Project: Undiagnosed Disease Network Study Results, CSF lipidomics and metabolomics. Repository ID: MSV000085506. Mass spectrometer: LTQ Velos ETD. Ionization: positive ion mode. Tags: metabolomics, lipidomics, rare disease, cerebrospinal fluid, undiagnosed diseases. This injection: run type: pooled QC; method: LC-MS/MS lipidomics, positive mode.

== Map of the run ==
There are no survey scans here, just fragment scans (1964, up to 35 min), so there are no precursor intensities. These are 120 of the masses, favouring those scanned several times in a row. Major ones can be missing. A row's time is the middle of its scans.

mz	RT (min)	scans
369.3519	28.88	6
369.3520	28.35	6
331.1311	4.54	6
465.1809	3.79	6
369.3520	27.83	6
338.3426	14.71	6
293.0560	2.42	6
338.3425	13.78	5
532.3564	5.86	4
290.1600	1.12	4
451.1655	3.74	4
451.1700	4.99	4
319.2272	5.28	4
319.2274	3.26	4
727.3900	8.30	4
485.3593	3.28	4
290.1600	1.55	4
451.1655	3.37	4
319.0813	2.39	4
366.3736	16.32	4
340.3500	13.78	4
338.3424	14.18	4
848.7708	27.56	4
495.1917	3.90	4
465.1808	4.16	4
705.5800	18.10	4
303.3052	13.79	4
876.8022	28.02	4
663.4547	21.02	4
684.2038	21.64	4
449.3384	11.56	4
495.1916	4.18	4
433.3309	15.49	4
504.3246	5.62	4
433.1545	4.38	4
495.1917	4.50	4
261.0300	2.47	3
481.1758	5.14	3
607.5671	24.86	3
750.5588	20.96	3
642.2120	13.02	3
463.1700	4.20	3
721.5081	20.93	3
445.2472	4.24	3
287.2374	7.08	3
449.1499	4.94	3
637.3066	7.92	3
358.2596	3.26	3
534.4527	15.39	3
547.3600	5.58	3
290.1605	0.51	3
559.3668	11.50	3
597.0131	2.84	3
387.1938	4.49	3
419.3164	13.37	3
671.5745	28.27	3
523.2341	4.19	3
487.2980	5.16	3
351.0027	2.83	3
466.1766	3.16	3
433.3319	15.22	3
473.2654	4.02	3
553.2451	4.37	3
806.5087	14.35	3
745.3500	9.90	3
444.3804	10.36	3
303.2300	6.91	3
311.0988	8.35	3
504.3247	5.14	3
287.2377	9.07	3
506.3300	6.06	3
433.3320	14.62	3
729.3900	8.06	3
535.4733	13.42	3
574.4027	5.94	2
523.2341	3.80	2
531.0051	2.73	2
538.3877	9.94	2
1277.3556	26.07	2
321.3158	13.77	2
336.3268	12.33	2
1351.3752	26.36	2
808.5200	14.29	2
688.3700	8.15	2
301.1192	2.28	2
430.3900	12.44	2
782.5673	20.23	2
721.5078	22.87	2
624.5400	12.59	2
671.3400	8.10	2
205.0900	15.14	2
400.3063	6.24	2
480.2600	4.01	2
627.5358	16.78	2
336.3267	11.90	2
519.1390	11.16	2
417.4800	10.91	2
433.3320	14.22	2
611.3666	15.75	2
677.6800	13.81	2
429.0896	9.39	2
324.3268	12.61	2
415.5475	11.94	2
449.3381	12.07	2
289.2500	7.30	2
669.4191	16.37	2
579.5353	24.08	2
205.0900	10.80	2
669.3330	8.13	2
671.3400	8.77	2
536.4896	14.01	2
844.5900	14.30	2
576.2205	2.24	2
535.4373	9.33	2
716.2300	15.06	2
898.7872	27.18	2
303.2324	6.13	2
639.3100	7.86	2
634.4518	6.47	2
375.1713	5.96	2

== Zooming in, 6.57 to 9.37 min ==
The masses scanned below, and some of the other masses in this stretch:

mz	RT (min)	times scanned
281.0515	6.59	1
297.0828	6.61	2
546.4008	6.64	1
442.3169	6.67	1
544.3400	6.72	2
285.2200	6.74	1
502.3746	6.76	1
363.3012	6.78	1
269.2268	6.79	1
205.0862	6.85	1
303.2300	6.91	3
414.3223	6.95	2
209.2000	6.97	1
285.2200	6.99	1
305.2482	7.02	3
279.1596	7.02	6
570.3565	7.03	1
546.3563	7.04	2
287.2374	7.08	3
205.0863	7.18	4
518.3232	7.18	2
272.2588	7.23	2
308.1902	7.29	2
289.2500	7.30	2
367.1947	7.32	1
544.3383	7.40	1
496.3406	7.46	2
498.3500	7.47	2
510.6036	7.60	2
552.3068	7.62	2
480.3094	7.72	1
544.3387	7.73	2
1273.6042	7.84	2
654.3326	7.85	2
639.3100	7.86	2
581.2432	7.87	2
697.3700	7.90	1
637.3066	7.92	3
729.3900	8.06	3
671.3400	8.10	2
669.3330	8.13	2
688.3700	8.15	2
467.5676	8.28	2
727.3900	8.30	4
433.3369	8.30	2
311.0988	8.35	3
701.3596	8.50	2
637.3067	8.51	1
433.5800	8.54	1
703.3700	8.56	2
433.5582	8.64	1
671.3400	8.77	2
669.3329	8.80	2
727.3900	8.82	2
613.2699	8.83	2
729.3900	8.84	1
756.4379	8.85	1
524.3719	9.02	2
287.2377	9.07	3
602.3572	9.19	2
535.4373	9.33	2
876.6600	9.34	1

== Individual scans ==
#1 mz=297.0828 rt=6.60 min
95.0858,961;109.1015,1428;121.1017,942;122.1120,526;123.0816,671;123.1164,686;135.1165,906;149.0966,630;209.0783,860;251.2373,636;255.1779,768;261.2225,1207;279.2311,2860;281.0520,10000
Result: Reads as siloxane background ion. Estimated probability 0.95.

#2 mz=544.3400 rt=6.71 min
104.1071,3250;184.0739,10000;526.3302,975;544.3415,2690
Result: Probably LPC 20:4, C28H50NO7P, as [M+H]+. Estimated probability 0.73.
Peak formulas, by exact mass:
- m/z 104.1071 C5H14NO+
- m/z 184.0739 C5H15NO4P+
- m/z 526.3302 C28H49NO6P+ loss of H2O
- m/z 544.3415 C28H51NO7P+ (precursor)

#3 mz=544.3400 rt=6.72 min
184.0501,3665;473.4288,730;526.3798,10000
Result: Best ion formula, uncertain: C28H51NO7P+. Much of the strong signal is not assigned to this ion.

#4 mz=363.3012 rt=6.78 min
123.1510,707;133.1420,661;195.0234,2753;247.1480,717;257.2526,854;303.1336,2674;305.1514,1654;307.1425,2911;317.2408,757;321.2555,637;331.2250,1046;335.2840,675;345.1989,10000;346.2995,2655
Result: Ion formula C22H39N2O2+; adduct and structure open. Another ion of the same compound would help confirm this.

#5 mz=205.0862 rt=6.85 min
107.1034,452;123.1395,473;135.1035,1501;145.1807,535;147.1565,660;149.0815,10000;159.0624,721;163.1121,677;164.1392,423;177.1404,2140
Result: Best ion formula, uncertain: C12H13O3+. This scan alone may not settle the call. Much of the strong signal is not assigned to this ion.

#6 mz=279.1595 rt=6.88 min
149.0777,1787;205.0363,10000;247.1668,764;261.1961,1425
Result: Ion formula C16H23O4+; adduct and structure open. This scan alone may not settle the call. Much of the strong signal is not assigned to this ion.

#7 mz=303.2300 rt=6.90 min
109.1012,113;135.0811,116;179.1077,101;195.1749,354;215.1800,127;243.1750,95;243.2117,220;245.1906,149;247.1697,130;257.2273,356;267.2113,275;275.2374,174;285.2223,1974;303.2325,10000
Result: Best ion formula, uncertain: C20H31O2+. Estimated probability 0.80.
Peak formulas, by exact mass:
- m/z 109.1012 C8H13+
- m/z 135.0811 C9H11O+
- m/z 179.1077 C11H15O2+
- m/z 195.1749 C13H23O+
- m/z 215.1800 C16H23+ loss of C4H8O2
- m/z 243.1750 C17H23O+ loss of C3H8O
- m/z 243.2117 C18H27+ loss of C2H4O2
- m/z 245.1906 C17H25O+ loss of C3H6O
- m/z 247.1697 C16H23O2+ loss of C4H8
- m/z 257.2273 C19H29+ loss of CH2O2
- m/z 267.2113 C20H27+ loss of 2 H2O
- m/z 275.2374 C19H31O+ loss of CO
- m/z 285.2223 C20H29O+ loss of H2O
- m/z 303.2325 C20H31O2+ (precursor)

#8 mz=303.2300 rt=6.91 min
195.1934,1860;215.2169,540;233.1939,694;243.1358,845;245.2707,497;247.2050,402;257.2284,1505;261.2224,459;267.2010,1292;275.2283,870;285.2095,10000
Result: Best ion formula, uncertain: C18H32NaO2+. This scan alone may not settle the call. Much of the strong signal is not assigned to this ion.

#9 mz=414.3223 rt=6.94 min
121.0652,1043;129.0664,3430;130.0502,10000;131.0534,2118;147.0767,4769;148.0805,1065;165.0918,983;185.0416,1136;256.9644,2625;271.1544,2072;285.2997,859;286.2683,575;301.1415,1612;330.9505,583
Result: [M+H]+ of C23H43NO5; a weak lead is Glu-C18:0, CCCCCCCCCCCCCCCCCC(=O)NC(CCC(=O)O)C(=O)O or something close to it.

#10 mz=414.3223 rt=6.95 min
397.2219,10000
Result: Best ion formula, uncertain: C23H44NO5+. This scan alone may not settle the call. Much of the strong signal is not assigned to this ion.

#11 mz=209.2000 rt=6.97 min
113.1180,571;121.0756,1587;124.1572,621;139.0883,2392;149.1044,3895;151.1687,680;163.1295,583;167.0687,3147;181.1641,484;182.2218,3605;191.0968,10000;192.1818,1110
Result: Reads as siloxane background ion. This scan alone may not settle the call. Estimated probability 0.92.

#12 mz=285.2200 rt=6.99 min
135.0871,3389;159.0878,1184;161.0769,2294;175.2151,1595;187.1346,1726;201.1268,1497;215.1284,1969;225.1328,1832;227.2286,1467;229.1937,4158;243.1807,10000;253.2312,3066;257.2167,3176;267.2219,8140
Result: Best ion formula, uncertain: C18H30NaO+. Another ion of the same compound would help confirm this. Much of the strong signal is not assigned to this ion.

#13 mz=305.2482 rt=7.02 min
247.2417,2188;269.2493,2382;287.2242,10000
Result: Ion formula C20H33O2+; adduct and structure open. This scan alone may not settle the call. Much of the strong signal is not assigned to this ion.

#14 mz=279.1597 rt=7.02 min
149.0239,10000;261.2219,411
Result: [M+H]+ of C16H22O4; a weak lead is Dibutyl phthalate, CCCCOC(=O)c1ccccc1C(=O)OCCCC or something close to it. Estimated probability 0.51.
Peak formulas, by exact mass:
- m/z 149.0239 C8H5O3+

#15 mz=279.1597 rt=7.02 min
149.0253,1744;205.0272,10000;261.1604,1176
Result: Ion formula C16H23O4+; adduct and structure open. This scan alone may not settle the call. Much of the strong signal is not assigned to this ion.

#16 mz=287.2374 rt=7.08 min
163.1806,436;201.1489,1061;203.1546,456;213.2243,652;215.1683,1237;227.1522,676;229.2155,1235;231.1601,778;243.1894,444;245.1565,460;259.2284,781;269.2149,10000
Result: Best ion formula, uncertain: C20H31O+. This scan alone may not settle the call. Much of the strong signal is not assigned to this ion.

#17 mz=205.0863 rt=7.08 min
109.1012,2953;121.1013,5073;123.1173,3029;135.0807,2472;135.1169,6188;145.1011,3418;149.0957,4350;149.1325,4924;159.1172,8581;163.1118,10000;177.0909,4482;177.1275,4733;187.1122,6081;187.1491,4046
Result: Best ion formula, uncertain: C12H13O3+. This scan alone may not settle the call.

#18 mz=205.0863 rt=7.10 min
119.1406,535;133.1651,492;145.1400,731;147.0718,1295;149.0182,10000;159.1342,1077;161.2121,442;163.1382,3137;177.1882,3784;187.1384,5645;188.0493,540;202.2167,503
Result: Best ion formula, uncertain: C12H13O3+. This scan alone may not settle the call. Much of the strong signal is not assigned to this ion.

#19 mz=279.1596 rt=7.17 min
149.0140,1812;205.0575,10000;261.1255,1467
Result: Ion formula C16H23O4+; adduct and structure open. This scan alone may not settle the call. Much of the strong signal is not assigned to this ion.

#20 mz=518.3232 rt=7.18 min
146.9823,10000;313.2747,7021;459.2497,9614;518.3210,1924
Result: Tentatively the lipid LPC 16:0 (C24H50NO7P, [M+Na]+). Estimated probability 0.64.
Peak formulas, by exact mass:
- m/z 146.9823 C2H5NaO4P+
- m/z 313.2747 C19H37O3+
- m/z 459.2497 C21H41NaO7P+ loss of C3H9N
- m/z 518.3210 C24H50NNaO7P+ (precursor)

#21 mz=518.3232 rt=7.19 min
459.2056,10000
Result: Ion formula C24H50NNaO7P+; adduct and structure open. This scan alone may not settle the call. Much of the strong signal is not assigned to this ion.

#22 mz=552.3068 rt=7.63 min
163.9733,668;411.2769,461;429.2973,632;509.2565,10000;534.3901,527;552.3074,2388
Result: Ion formula C27H48NNaO7P+; adduct and structure open. This scan alone may not settle the call. Much of the strong signal is not assigned to this ion.

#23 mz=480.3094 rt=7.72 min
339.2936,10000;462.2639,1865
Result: Best ion formula, uncertain: C23H47NO7P+. Much of the strong signal is not assigned to this ion.

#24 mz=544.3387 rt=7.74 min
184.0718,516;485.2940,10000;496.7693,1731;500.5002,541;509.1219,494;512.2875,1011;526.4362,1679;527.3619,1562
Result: Ion formula C26H52NNaO7P+; adduct and structure open. This scan alone may not settle the call.

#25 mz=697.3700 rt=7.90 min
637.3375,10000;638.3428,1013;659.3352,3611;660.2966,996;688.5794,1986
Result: Candidate ion formulas, none certain: C38H53N2O10+ 0.19. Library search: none.

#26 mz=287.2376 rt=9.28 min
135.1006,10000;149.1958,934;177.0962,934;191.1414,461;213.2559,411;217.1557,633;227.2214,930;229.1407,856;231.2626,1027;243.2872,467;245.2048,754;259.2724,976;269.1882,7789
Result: Best ion formula, uncertain: C20H31O+. This scan alone may not settle the call.

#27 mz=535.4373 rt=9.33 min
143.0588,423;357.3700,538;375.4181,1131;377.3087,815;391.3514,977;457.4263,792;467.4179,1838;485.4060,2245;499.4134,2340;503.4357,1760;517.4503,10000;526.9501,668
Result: Best ion formula, uncertain: C33H59O5+. This scan alone may not settle the call. Much of the strong signal is not assigned to this ion.

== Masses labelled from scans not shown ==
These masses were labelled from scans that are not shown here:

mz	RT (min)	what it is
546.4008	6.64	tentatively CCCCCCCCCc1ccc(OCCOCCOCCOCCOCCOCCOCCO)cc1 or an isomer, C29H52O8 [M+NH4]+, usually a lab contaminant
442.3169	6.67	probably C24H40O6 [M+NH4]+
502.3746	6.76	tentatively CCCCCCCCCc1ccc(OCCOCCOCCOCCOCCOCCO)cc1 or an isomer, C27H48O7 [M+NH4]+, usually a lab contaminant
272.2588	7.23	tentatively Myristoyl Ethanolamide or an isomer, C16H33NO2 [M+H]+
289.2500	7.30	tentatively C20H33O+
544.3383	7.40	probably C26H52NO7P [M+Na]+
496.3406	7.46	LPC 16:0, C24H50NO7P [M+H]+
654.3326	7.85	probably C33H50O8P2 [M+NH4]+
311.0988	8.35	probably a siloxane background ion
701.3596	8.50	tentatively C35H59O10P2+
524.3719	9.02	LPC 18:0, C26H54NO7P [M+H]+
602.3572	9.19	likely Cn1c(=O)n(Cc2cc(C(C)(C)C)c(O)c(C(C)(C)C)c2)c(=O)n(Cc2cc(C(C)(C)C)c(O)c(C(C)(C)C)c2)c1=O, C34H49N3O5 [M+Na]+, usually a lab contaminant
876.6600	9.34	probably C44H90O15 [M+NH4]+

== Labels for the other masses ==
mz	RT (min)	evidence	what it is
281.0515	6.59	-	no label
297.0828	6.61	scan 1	probably a siloxane background ion
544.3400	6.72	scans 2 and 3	likely LPC 20:4, C28H50NO7P [M+H]+
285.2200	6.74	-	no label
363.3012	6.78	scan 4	probably C22H39N2O2+
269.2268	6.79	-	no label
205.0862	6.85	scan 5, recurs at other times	tentatively C12H13O3+ (the spectrum may be mixed) (perhaps background, or a peak's tail)
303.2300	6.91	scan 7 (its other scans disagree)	tentatively C20H31O2+
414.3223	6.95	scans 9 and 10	tentatively Glu-C18:0 or an isomer, C23H43NO5 [M+H]+, though it lies in a PEG-type series
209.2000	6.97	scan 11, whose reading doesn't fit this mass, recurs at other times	no label (perhaps background, or a peak's tail)
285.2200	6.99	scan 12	tentatively C18H30NaO+ (the spectrum may be mixed)
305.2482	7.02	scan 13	probably C20H33O2+ (the spectrum may be mixed)
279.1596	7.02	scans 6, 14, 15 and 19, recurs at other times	tentatively Dibutyl phthalate or an isomer, C16H22O4 [M+H]+, usually a lab contaminant (perhaps background, or a peak's tail)
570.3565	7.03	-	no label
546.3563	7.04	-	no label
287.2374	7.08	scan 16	tentatively C20H31O+ (the spectrum may be mixed)
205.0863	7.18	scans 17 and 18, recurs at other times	tentatively C12H13O3+ (perhaps background, or a peak's tail)
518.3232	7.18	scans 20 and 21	tentatively LPC 16:0, C24H50NO7P [M+Na]+
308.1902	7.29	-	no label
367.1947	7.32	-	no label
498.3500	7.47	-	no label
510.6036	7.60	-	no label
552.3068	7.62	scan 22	probably C27H48NNaO7P+ (the spectrum may be mixed)
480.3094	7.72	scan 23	tentatively C23H47NO7P+ (the spectrum may be mixed)
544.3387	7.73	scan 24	probably C26H52NNaO7P+
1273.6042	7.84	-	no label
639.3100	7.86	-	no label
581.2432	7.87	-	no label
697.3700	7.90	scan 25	no label
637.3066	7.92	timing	probably [M+H]+ of the molecule that gives 654.3326 (C33H50O8P2)
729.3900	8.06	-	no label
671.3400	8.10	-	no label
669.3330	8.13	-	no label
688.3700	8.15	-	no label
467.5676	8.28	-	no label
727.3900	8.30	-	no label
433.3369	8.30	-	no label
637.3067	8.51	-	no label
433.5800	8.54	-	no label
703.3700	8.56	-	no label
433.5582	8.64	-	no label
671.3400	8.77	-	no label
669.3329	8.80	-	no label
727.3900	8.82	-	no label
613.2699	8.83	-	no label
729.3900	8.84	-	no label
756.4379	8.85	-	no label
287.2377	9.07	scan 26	tentatively C20H31O+
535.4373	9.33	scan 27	tentatively C33H59O5+ (the spectrum may be mixed)

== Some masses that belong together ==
- At 7.85 min, 2 masses probably come from one molecule, C33H50O8P2: 654.3326 [M+NH4]+ and 637.3066 [M+H]+.